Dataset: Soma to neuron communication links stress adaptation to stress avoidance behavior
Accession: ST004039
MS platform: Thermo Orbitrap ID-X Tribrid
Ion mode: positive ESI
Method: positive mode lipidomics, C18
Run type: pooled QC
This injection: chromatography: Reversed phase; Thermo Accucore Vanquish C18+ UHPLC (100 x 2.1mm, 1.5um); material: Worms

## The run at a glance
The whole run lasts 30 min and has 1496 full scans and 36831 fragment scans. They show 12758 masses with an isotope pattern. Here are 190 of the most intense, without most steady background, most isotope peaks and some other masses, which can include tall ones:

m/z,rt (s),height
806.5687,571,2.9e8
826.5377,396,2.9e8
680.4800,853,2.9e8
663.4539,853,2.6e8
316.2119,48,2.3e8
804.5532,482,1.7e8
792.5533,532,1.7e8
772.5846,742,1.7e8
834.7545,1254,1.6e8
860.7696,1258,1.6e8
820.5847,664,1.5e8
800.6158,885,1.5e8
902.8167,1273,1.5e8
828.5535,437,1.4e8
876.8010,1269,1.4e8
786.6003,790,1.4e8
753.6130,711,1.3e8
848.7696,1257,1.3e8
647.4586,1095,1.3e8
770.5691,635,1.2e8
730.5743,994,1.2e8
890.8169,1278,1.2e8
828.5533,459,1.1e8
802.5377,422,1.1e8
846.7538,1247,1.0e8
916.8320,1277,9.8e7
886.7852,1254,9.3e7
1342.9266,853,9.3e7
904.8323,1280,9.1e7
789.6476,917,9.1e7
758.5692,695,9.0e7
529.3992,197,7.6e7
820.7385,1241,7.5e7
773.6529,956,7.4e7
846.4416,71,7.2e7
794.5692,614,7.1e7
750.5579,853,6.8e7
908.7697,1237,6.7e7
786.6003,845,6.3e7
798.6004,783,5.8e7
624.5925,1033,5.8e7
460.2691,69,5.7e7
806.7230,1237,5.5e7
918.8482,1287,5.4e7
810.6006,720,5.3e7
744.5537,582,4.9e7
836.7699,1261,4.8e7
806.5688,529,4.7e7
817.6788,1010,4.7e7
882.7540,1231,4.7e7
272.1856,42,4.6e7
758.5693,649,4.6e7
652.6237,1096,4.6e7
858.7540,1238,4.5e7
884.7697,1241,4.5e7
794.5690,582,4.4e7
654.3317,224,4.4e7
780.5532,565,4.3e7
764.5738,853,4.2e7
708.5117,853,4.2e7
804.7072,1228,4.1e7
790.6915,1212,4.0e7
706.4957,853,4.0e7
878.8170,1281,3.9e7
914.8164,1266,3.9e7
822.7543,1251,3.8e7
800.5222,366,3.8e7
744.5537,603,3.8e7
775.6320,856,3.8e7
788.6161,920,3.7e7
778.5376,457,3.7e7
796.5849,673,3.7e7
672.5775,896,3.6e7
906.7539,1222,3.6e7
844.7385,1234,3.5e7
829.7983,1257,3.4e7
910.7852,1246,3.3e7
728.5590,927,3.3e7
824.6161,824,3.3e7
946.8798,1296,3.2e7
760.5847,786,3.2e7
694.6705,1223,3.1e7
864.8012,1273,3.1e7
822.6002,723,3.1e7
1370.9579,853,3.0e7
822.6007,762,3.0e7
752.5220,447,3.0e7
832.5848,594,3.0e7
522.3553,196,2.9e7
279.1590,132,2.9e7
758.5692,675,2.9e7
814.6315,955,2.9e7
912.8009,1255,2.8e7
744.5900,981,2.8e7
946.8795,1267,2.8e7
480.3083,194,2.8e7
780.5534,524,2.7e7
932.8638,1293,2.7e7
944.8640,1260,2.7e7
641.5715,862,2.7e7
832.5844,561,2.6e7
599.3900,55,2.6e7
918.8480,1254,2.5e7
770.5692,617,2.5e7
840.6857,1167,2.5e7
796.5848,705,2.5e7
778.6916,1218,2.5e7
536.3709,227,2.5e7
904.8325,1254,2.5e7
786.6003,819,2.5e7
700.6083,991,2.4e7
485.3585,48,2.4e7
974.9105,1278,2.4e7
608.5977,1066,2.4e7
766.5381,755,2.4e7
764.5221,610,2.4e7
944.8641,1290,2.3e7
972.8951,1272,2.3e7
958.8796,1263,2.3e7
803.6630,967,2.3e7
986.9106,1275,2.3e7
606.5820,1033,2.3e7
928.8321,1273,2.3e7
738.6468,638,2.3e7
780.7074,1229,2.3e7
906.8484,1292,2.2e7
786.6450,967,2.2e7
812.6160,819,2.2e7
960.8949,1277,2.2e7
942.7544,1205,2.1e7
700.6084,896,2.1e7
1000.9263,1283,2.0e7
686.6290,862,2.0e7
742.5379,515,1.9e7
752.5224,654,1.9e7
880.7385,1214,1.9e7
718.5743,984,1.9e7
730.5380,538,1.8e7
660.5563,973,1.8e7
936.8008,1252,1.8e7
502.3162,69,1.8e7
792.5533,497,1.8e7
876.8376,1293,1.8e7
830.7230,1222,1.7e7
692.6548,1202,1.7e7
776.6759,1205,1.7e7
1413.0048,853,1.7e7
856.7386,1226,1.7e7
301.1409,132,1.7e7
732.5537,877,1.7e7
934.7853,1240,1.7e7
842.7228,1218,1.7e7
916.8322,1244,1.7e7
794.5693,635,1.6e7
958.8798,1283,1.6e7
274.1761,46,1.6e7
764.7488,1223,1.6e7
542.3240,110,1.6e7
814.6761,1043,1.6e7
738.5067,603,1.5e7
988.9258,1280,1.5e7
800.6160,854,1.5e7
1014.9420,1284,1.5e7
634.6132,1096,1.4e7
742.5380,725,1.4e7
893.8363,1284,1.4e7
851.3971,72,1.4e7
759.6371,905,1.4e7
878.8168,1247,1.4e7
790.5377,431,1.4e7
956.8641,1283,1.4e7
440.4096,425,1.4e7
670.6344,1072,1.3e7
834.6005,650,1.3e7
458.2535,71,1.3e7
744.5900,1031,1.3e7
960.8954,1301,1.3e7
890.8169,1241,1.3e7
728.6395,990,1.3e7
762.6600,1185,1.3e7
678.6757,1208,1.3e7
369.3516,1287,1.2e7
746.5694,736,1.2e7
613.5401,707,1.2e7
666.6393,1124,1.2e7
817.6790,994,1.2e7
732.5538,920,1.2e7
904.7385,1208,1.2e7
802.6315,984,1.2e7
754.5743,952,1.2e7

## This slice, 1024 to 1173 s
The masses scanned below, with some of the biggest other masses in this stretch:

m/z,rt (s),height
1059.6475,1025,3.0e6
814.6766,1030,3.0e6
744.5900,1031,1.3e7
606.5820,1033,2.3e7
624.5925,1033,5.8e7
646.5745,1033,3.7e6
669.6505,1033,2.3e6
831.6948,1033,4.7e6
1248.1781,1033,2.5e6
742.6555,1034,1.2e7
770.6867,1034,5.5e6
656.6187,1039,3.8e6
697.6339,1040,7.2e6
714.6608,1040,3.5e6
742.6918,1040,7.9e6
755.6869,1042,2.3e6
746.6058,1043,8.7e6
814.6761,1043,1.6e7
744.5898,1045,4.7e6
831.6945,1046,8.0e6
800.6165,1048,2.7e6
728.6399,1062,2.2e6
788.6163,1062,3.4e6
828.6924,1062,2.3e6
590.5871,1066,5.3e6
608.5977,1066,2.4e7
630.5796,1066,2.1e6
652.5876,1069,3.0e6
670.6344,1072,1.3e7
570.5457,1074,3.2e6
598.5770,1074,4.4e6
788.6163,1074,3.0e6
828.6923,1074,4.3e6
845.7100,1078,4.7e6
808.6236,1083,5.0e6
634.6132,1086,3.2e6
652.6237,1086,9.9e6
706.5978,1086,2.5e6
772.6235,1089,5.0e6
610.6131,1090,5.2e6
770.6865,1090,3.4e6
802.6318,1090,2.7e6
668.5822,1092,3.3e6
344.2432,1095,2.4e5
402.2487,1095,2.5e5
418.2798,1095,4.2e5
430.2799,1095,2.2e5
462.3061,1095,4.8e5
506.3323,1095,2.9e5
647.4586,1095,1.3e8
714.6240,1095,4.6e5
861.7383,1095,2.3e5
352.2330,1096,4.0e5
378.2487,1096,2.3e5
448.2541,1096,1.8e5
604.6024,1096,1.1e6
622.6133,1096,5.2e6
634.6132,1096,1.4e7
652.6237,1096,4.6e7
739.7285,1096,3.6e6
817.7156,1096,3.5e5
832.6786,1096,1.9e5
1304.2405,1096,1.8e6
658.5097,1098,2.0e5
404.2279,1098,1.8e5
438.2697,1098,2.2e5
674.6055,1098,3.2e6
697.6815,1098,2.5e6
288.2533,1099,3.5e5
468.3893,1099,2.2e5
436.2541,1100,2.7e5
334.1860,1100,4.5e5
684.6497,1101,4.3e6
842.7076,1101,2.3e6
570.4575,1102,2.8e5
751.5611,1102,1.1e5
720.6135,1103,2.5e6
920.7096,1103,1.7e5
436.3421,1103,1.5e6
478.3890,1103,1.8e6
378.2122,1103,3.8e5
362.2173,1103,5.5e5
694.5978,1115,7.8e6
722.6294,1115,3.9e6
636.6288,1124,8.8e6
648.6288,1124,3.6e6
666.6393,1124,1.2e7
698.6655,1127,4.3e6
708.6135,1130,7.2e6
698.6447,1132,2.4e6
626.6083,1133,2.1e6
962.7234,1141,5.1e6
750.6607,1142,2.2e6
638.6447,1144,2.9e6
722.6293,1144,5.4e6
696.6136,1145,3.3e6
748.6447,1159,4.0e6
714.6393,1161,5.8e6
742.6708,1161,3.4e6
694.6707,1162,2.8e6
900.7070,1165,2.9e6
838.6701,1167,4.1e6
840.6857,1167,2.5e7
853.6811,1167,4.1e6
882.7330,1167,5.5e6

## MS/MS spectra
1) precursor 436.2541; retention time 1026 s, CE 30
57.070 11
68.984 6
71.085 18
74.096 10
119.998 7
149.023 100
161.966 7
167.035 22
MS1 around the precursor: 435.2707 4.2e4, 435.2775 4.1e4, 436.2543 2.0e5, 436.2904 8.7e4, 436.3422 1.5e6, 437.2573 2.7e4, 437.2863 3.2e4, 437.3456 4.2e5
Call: Small ions: 74.096 C4H12N+, 71.085 C5H11+, 57.070 C4H9+. No formula scored well. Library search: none. The spectrum may be mixed.

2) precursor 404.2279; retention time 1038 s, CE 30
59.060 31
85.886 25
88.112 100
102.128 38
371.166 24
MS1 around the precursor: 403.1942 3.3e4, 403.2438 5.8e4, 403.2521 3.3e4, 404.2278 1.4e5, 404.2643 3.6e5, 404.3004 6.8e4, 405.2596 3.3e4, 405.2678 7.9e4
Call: Small ions: 102.128 C6H16N+, 88.112 C5H14N+, 59.060 C2H7N2+. No formula scored well. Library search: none. The spectrum may be mixed.

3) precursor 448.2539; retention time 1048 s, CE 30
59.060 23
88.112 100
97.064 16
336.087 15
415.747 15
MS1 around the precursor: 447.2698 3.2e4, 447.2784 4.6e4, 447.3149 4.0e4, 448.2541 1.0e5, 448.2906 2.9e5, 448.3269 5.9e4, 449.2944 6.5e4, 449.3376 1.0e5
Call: Small ions: 97.064 C6H9O+, 88.112 C5H14N+, 59.060 C2H7N2+. No formula scored well. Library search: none. The spectrum may be mixed.

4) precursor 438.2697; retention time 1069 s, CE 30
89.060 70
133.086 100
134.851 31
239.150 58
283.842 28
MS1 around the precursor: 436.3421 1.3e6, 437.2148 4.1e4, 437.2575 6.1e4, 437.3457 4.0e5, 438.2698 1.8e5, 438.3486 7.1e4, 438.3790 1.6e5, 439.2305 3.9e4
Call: Best ion formula, uncertain: C20H40NO9+. (p = 0.52) The spectrum may be mixed.
Peak assignments: 89.060 C4H9O2+; 133.086 C6H13O3+

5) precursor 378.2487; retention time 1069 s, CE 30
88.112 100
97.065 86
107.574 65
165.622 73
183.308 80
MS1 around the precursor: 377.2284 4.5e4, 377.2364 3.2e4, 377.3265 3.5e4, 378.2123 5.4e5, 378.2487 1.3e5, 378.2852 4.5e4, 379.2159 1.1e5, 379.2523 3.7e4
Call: Best ion formula, uncertain: C18H36NO7+. Much of the strong signal is not assigned to this ion. The spectrum may be mixed.

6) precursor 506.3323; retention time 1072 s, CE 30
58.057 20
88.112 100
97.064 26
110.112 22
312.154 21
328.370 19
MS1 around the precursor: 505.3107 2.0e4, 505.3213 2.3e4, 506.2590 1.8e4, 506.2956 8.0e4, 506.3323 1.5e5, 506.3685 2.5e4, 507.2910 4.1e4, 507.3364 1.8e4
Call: Small ions: 97.064 C6H9O+, 88.112 C5H14N+. No formula scored well. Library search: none.

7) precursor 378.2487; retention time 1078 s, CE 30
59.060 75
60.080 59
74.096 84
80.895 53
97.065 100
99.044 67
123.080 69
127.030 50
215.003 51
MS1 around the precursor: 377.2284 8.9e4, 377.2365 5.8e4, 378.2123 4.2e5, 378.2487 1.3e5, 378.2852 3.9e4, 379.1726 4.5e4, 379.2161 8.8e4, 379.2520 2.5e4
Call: Best ion formula, uncertain: C18H36NO7+. A better scan would help confirm this. (p = 0.89) The spectrum may be mixed.
Peak assignments: 60.080 C3H10N+; 74.096 C4H12N+; 97.065 C6H9O+; 99.044 C5H7O2+; 123.080 C8H11O+

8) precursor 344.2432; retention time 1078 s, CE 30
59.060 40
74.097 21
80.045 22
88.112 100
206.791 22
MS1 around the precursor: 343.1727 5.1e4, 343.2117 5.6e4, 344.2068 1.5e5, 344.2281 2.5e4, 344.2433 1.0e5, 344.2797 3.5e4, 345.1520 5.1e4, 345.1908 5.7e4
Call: Best ion formula, uncertain: C18H34NO5+. (p = 0.81) The spectrum may be mixed.
Peak assignments: 74.097 C4H12N+; 88.112 C5H14N+

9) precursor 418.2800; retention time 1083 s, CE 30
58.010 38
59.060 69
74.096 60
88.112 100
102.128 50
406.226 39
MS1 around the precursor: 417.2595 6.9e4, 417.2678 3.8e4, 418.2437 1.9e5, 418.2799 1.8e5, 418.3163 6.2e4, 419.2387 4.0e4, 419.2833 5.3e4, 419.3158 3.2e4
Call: Best ion formula, uncertain: C21H40NO7+. A better scan would help confirm this. (p = 0.83) The spectrum may be mixed.
Peak assignments: 74.096 C4H12N+; 88.112 C5H14N+; 102.128 C6H16N+

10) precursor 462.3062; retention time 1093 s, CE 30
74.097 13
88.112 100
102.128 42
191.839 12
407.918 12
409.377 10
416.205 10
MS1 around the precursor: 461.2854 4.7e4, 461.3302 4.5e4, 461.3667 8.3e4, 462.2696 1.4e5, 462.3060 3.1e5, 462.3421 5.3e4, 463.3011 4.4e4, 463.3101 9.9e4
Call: Candidate ion formulas, none certain: C23H44NO8+ 0.65. Under C23H44NO8+: assigned ions: 102.128 C6H16N+, 88.112 C5H14N+, 74.097 C4H12N+. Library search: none.

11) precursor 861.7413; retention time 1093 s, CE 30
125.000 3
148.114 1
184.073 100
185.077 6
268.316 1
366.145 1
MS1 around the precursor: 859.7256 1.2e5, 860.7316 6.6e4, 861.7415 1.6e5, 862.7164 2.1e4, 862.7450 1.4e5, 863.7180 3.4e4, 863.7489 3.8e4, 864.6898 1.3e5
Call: [M+H]+ of SM 44:0;O3, C49H101N2O7P. (p = 0.99).
Peak assignments: 184.073 C5H15NO4P+

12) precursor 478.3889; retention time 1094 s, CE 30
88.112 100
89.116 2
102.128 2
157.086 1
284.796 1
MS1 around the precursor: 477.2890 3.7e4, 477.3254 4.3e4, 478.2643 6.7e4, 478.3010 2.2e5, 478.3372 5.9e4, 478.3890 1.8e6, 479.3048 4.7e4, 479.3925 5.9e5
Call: Composition C29H52NO4+; not identified further. (p = 0.91). Class: Steroids and steroid derivatives.
Peak assignments: 88.112 C5H14N+

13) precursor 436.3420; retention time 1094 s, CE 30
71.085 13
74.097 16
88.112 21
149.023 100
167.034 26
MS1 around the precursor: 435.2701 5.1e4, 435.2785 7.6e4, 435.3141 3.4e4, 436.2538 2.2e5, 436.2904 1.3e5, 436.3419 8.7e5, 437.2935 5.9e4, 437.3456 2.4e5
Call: Composition C26H46NO4+; not identified further. (p = 1.00). Class: Benzene and substituted derivatives.
Peak assignments: 71.085 C5H11+; 149.023 C8H5O3+; 167.034 C8H7O4+

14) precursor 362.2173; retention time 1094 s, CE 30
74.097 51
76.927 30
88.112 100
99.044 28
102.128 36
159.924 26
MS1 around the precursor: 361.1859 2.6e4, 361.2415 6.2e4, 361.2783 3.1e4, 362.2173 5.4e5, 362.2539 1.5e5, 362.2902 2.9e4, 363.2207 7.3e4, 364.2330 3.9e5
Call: Best ion formula, uncertain: C17H32NO7+. A better scan would help confirm this. (p = 0.76).
Peak assignments: 99.044 C5H7O2+

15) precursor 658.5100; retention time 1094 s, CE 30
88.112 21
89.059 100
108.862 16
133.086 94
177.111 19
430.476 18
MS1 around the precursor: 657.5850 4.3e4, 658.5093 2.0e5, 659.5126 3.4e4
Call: Composition C33H72NO11+; not identified further. (p = 0.97).
Peak assignments: 89.059 C4H9O2+; 133.086 C6H13O3+; 177.111 C8H17O4+

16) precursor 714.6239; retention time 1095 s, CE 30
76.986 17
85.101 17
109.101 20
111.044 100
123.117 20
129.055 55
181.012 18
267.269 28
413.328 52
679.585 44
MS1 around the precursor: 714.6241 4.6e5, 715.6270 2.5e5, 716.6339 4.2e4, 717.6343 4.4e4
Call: Likely formula C42H80O7 ([M+NH4]+, ion C42H84NO7+). (p = 0.95).
Peak assignments: 85.101 C6H13+; 109.101 C8H13+; 111.044 C6H7O2+; 123.117 C9H15+; 129.055 C6H9O3+; 267.269 C18H35O+; 679.585 C42H79O6+ loss of H2O + NH3
Candidates for C42H80O7 [M+NH4]+, with the chance of each: CCCCCCCCCCCCCCCCCC(=O)OC(CO)C1OCC(O)C1OC(=O)CCCCCCCCCCCCCCCCC (14%); CC(C)CCCCCCCCCCCCCCC(=O)OCC(OC(=O)CCCCCCCCCCCCCCC(C)C)C1OCC(O)C1O (8%); CCCCCCCCCCCCCCCCCC(=O)OCC(OC(=O)CCCCCCCCCCCCCCCCC)C1OCC(O)C1O (8%); CCCCCCCCCCCCCCCCCC(=O)OCC1OCC(O)C(OC(=O)CCCCCCCCCCCCCCCCC)C1O (6%); CCCCCCCCCCCCCCCCCC(=O)OC1CC(CO)OC1(CO)OC(=O)CCCCCCCCCCCCCCCCC (5%); none of these (59%)

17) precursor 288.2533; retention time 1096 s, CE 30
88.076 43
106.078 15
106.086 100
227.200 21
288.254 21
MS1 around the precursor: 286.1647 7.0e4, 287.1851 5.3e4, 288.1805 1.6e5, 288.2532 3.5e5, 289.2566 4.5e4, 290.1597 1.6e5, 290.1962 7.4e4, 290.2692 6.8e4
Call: [M+H]+ of C16H33NO3: Lauryl diethanolamide, CCCCCCCCCCCC(=O)N(CCO)CCO, or an isomer much like it. (p = 0.99).
Peak assignments: 88.076 C4H10NO+; 106.078 C8H10+•; 106.086 C4H12NO2+; 227.200 C14H27O2+ loss of C2H7NO; 288.254 precursor
Candidates for C16H33NO3 [M+H]+, with the chance of each: Lauryl diethanolamide, CCCCCCCCCCCC(=O)N(CCO)CCO (16%); none of these (84%)

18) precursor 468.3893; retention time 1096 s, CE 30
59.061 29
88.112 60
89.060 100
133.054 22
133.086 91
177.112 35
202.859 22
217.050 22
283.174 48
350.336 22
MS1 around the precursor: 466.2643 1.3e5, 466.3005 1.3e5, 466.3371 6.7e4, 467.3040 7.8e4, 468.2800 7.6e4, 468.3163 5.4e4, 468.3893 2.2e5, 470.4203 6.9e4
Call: Composition C24H54NO7+; not identified further. (p = 0.98).
Peak assignments: 283.174 C12H27O7+

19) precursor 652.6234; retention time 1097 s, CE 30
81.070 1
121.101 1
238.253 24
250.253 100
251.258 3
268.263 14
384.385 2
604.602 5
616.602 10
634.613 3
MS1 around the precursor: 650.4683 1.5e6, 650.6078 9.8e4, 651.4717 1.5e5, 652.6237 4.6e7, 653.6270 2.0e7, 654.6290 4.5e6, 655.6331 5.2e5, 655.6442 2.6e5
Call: Likely formula C41H81NO4 ([M+H]+, ion C41H82NO4+). (p = 0.99). Class: Sphingolipids.
Peak assignments: 238.253 C16H32N+; 250.253 C17H32N+; 268.263 C17H34NO+; 604.602 C40H78NO2+ loss of CH4O2; 616.602 C41H78NO2+ loss of 2 H2O

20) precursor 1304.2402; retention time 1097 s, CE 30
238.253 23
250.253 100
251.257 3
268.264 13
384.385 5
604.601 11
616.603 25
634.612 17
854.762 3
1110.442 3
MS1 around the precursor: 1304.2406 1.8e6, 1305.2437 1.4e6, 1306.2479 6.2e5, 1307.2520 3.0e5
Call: Appears at about the same time as scan 19, and together they fit one molecule, C41H81NO4, as [M+H]+ there and [2M+H]+ here. The ion is then C82H163N2O8+.
Peak assignments: 238.253 C16H32N+; 250.253 C17H32N+; 268.264 C17H34NO+

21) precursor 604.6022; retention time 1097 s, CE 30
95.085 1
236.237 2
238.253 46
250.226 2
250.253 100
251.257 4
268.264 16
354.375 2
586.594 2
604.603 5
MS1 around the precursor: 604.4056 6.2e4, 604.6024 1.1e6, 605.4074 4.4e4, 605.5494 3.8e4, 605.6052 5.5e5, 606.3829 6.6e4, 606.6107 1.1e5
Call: Composition C40H78NO2+; not identified further. (p = 1.00).
Peak assignments: 238.253 C16H32N+; 250.253 C17H32N+; 268.264 C17H34NO+; 604.603 precursor

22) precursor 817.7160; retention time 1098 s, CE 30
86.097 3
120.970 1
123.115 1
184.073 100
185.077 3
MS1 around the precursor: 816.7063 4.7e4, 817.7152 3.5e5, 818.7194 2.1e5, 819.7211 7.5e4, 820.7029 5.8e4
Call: Lipid: SM 42:0;O2 (C47H97N2O6P, [M+H]+). Only the total of carbons and double bonds is known.
Peak assignments: 184.073 C5H15NO4P+

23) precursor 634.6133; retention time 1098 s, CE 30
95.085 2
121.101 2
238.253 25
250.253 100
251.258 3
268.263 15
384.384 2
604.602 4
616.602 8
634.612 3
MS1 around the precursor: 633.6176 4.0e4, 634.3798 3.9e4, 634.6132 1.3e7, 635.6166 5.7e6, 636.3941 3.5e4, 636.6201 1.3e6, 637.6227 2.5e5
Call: Elutes with scan 19, and together they fit one molecule, C41H81NO4, as [M+H]+ there and [M+H-H2O]+ here. So this ion is probably C41H80NO3+.
Peak assignments: 238.253 C16H32N+; 250.253 C17H32N+; 268.263 C17H34NO+; 616.602 C41H78NO2+ loss of H2O; 634.612 precursor

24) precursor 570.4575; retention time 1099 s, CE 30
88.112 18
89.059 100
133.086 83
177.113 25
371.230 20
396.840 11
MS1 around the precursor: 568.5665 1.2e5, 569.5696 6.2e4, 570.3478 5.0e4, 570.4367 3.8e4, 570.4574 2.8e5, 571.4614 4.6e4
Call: Likely formula C29H60O9 ([M+NH4]+, ion C29H64NO9+). (p = 0.94). Class: Organooxygen compounds.
Peak assignments: 89.059 C4H9O2+; 133.086 C6H13O3+; 177.113 C8H17O4+
Candidates for C29H60O9 [M+NH4]+, with the chance of each: CCCCCCCCCCCC(C)OCCOCCOCCOCCOCCOCCOCCOCCO (26%); CCCCCCCCCCCCCOCCOCCOCCOCCOCCOCCOCCOCCO (14%); CCCCCCCCCCC(CC)OCCOCCOCCOCCOCCOCCOCCOCCO (in silico) (4%); CCCCCCC(CCCCCC)OCCOCCOCCOCCOCCOCCOCCOCCO (in silico) (3%); none of these (53%)

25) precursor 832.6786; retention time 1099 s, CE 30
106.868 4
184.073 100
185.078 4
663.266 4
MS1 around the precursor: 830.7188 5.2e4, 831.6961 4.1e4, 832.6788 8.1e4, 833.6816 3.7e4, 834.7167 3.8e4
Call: Likely formula C47H94NO8P ([M+H]+, ion C47H95NO8P+). (p = 0.72). Class: Glycerophospholipids.
Peak assignments: 184.073 C5H15NO4P+

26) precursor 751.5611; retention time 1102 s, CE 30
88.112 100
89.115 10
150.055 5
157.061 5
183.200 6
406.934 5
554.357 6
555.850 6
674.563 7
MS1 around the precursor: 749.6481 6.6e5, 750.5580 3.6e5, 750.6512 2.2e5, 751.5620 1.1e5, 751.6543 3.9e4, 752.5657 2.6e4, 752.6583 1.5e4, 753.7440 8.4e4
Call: Small ions: 157.061 C6H9N2O3+, 88.112 C5H14N+. No formula scored well. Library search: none.

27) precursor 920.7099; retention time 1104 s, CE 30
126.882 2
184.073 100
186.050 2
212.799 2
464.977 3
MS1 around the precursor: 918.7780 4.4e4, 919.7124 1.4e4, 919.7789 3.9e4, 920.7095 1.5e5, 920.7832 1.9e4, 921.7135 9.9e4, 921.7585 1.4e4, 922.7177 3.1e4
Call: [M+H]+ of PC 46:5, C54H98NO8P (rule-based lipid annotation). Only the total of carbons and double bonds is known.
Peak assignments: 184.073 C5H15NO4P+

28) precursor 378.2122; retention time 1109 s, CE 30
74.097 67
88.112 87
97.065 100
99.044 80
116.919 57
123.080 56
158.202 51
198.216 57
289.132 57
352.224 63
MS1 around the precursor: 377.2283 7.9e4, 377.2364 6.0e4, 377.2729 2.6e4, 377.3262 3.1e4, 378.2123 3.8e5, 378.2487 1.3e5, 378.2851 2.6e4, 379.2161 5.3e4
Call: Composition C17H32NO8+; not identified further. A better scan would help confirm this. (p = 0.94).
Peak assignments: 97.065 C6H9O+; 99.044 C5H7O2+; 123.080 C8H11O+

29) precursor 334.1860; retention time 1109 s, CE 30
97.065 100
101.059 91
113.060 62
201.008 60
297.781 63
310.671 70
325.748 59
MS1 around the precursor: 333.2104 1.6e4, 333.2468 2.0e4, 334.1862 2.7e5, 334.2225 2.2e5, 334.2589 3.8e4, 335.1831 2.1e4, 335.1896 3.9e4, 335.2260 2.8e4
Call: Best ion formula, uncertain: C15H28NO7+. A better scan would help confirm this. (p = 0.88) The spectrum may be mixed.
Peak assignments: 97.065 C6H9O+; 101.059 C5H9O2+; 113.060 C6H9O2+

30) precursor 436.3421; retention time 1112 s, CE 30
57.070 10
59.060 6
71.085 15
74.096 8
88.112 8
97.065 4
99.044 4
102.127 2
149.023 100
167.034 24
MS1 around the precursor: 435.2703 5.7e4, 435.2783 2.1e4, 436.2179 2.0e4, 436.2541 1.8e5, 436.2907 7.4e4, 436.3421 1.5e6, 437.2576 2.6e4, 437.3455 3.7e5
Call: Likely formula C26H42O4 ([M+NH4]+, ion C26H46NO4+). (p = 0.97).
Peak assignments: 57.070 C4H9+; 71.085 C5H11+; 149.023 C8H5O3+; 167.034 C8H7O4+

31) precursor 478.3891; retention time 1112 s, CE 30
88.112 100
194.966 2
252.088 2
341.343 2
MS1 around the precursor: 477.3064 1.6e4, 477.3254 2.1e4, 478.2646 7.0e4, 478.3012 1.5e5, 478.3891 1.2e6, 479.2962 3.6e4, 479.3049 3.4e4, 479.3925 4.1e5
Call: Composition C29H52NO4+; not identified further. (p = 0.94).
Peak assignments: 88.112 C5H14N+

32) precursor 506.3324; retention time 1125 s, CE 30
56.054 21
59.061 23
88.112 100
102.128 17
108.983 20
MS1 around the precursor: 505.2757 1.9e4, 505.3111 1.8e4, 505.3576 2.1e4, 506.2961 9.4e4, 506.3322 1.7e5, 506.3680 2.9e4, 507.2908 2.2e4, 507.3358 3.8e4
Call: Small ions: 102.128 C6H16N+, 88.112 C5H14N+. No formula scored well. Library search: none.

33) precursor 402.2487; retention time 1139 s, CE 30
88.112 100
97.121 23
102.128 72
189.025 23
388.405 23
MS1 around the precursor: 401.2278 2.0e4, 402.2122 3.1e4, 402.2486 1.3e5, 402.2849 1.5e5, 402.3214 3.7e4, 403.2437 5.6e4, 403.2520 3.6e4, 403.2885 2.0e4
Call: Best ion formula, uncertain: C20H36NO7+. A better scan would help confirm this. (p = 0.81) The spectrum may be mixed.
Peak assignments: 88.112 C5H14N+; 102.128 C6H16N+

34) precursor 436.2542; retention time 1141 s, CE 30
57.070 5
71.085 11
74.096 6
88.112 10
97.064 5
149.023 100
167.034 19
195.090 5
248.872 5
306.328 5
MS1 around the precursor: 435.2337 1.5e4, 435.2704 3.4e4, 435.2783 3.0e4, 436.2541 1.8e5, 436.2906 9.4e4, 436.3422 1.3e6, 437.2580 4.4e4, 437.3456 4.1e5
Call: Small ions: 97.064 C6H9O+, 88.112 C5H14N+, 74.096 C4H12N+, 71.085 C5H11+, 57.070 C4H9+. No formula scored well. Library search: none. The spectrum may be mixed.

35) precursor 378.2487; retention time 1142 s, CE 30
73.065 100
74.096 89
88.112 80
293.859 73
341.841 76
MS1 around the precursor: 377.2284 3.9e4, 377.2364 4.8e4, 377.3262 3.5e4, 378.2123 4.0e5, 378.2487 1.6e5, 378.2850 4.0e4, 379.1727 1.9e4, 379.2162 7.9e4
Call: Best ion formula, uncertain: C18H36NO7+. A better scan would help confirm this. (p = 0.88) The spectrum may be mixed.
Peak assignments: 73.065 C4H9O+; 74.096 C4H12N+; 88.112 C5H14N+

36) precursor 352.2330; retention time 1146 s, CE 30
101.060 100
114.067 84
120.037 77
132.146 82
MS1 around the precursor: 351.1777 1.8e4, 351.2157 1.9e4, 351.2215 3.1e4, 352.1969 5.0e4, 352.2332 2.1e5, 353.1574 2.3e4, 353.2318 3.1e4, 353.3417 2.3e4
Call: Best ion formula, uncertain: C16H34NO7+. This ion alone may not settle the call. (p = 0.87).
Peak assignments: 101.060 C5H9O2+

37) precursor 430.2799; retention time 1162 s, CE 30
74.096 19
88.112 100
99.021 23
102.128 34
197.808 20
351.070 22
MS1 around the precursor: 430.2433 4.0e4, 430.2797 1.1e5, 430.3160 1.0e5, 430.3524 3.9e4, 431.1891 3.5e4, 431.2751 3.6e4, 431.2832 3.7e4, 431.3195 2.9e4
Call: Small ions: 102.128 C6H16N+, 88.112 C5H14N+, 74.096 C4H12N+. Candidate ion formulas, none certain: C22H40NO7+ 0.55. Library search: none. The spectrum may be mixed.

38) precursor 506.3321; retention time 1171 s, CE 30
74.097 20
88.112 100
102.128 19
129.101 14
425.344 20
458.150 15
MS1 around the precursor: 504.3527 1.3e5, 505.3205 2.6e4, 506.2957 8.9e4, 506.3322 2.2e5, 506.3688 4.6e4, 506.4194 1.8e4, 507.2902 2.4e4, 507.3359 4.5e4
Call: Small ions: 102.128 C6H16N+, 88.112 C5H14N+, 74.097 C4H12N+. Candidate ion formulas, none certain: C25H48NO9+ 0.50. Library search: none.

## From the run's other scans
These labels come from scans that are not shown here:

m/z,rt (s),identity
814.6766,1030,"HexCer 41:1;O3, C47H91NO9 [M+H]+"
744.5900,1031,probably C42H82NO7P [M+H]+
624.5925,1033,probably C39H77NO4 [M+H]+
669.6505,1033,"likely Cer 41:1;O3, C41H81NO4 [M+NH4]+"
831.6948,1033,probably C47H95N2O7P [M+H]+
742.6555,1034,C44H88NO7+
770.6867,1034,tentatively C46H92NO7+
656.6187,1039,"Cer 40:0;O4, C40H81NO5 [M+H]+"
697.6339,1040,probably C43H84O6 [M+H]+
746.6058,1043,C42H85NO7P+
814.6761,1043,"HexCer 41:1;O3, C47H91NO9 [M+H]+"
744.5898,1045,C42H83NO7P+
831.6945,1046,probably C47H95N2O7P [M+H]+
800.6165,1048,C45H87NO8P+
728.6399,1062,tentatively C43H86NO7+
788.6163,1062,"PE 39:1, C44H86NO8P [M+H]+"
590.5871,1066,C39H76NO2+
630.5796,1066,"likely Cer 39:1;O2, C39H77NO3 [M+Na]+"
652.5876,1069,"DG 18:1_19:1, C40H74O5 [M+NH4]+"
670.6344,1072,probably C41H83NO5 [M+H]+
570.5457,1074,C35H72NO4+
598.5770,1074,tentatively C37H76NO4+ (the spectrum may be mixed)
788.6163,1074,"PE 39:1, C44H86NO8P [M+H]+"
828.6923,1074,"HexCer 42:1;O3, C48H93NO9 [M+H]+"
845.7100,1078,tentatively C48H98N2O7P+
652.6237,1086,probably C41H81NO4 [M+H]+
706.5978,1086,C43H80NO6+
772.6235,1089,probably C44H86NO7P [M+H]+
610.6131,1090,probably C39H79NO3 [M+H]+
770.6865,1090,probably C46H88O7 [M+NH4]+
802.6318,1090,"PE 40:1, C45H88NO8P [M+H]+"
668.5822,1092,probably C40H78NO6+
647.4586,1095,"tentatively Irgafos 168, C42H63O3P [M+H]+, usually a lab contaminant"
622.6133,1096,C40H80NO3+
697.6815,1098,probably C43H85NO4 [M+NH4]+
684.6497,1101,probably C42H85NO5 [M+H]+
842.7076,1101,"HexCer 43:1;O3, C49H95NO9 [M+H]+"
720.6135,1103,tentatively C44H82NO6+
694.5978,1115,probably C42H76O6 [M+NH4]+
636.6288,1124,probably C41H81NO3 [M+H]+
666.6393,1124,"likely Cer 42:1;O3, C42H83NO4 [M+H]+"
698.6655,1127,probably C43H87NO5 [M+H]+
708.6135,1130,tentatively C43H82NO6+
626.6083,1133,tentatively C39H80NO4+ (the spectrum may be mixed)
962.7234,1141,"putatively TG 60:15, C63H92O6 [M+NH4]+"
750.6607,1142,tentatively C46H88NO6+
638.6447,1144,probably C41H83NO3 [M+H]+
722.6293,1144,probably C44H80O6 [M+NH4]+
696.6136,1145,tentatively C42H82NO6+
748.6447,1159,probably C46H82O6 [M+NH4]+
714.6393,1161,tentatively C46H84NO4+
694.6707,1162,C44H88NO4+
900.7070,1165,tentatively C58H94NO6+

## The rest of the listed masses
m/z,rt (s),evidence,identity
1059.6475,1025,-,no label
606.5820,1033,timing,probably [M+H-H2O]+ of the molecule that gives 624.5925 (C39H77NO4)
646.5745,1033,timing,probably [M+Na]+ of the molecule that gives 624.5925 (C39H77NO4)
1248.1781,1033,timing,probably [2M+H]+ of the molecule that gives 624.5925 (C39H77NO4)
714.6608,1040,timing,probably [M+NH4]+ of the molecule that gives 697.6339 (C43H84O6)
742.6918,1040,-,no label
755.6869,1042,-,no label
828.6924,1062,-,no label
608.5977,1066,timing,probably [M+H]+ of the molecule that gives 630.5796 (likely Cer 39:1;O2)
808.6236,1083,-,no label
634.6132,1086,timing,probably [M+H-H2O]+ of the molecule that gives 652.6237 (C41H81NO4)
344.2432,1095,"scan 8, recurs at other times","tentatively C18H34NO5+ (the spectrum may be mixed) (perhaps background, or a peak's tail)"
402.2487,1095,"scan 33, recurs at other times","tentatively C20H36NO7+ (the spectrum may be mixed) (perhaps background, or a peak's tail)"
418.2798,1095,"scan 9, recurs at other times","tentatively C21H40NO7+ (the spectrum may be mixed) (perhaps background, or a peak's tail)"
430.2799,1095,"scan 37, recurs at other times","no label (perhaps background, or a peak's tail)"
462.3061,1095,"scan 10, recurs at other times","no label (perhaps background, or a peak's tail)"
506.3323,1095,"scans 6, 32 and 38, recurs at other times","no label (perhaps background, or a peak's tail)"
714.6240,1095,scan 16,probably C42H80O7 [M+NH4]+
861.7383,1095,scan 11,"SM 44:0;O3, C49H101N2O7P [M+H]+"
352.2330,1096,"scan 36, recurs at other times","tentatively C16H34NO7+ (perhaps background, or a peak's tail)"
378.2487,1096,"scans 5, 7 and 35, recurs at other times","tentatively C18H36NO7+ (the spectrum may be mixed) (perhaps background, or a peak's tail)"
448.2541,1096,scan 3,no label
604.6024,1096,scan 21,C40H78NO2+
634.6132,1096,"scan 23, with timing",probably [M+H-H2O]+ of the molecule that gives 652.6237 (C41H81NO4)
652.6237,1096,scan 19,probably C41H81NO4 [M+H]+
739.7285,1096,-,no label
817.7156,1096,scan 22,"SM 42:0;O2, C47H97N2O6P [M+H]+"
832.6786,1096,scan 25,probably C47H94NO8P [M+H]+
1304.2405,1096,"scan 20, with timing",probably [2M+H]+ of the molecule that gives 652.6237 (C41H81NO4)
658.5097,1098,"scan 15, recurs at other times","C33H72NO11+ (perhaps background, or a peak's tail)"
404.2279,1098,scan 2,no label
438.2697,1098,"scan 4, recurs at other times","tentatively C20H40NO9+ (the spectrum may be mixed) (perhaps background, or a peak's tail)"
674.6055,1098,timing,probably [M+Na]+ of the molecule that gives 652.6237 (C41H81NO4)
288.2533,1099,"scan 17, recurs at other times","Lauryl diethanolamide or an isomer, C16H33NO3 [M+H]+, usually a lab contaminant (perhaps background, or a peak's tail)"
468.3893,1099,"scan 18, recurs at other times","C24H54NO7+ (perhaps background, or a peak's tail)"
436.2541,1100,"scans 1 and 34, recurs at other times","no label (perhaps background, or a peak's tail)"
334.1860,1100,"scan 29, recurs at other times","tentatively C15H28NO7+ (the spectrum may be mixed) (perhaps background, or a peak's tail)"
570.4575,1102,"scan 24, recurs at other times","probably C29H60O9 [M+NH4]+ (perhaps background, or a peak's tail)"
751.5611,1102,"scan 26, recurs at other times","no label (perhaps background, or a peak's tail)"
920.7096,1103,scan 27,"PC 46:5, C54H98NO8P [M+H]+"
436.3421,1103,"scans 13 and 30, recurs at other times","probably C26H42O4 [M+NH4]+ (perhaps background, or a peak's tail)"
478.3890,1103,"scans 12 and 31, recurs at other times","C29H52NO4+ (perhaps background, or a peak's tail)"
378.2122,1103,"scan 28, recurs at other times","probably C17H32NO8+ (perhaps background, or a peak's tail)"
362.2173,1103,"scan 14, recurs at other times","tentatively C17H32NO7+ (perhaps background, or a peak's tail)"
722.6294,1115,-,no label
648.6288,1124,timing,probably [M+H-H2O]+ of the molecule that gives 666.6393 (likely Cer 42:1;O3)
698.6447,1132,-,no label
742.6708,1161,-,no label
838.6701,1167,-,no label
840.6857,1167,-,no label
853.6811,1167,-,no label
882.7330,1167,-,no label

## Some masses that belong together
- At 1033 s, 4 masses probably come from one molecule, C39H77NO4: 624.5925 [M+H]+, 646.5745 [M+Na]+, 606.5820 [M+H-H2O]+ and 1248.1781 [2M+H]+.
- At 1040 s, 2 masses probably come from one molecule, C43H84O6: 697.6339 [M+H]+ and 714.6608 [M+NH4]+.
- At 1066 s, 2 masses probably come from one molecule, likely Cer 39:1;O2 (C39H77NO3): 630.5796 [M+Na]+ and 608.5977 [M+H]+.
- At 1086 s, 2 masses probably come from one molecule, C41H81NO4: 652.6237 [M+H]+ and 634.6132 [M+H-H2O]+.
- At 1096 s, 4 masses probably come from one molecule, C41H81NO4: 652.6237 [M+H]+, 674.6055 [M+Na]+, 634.6132 [M+H-H2O]+ and 1304.2405 [2M+H]+.
- At 1124 s, 2 masses probably come from one molecule, likely Cer 42:1;O3 (C42H83NO4): 666.6393 [M+H]+ and 648.6288 [M+H-H2O]+.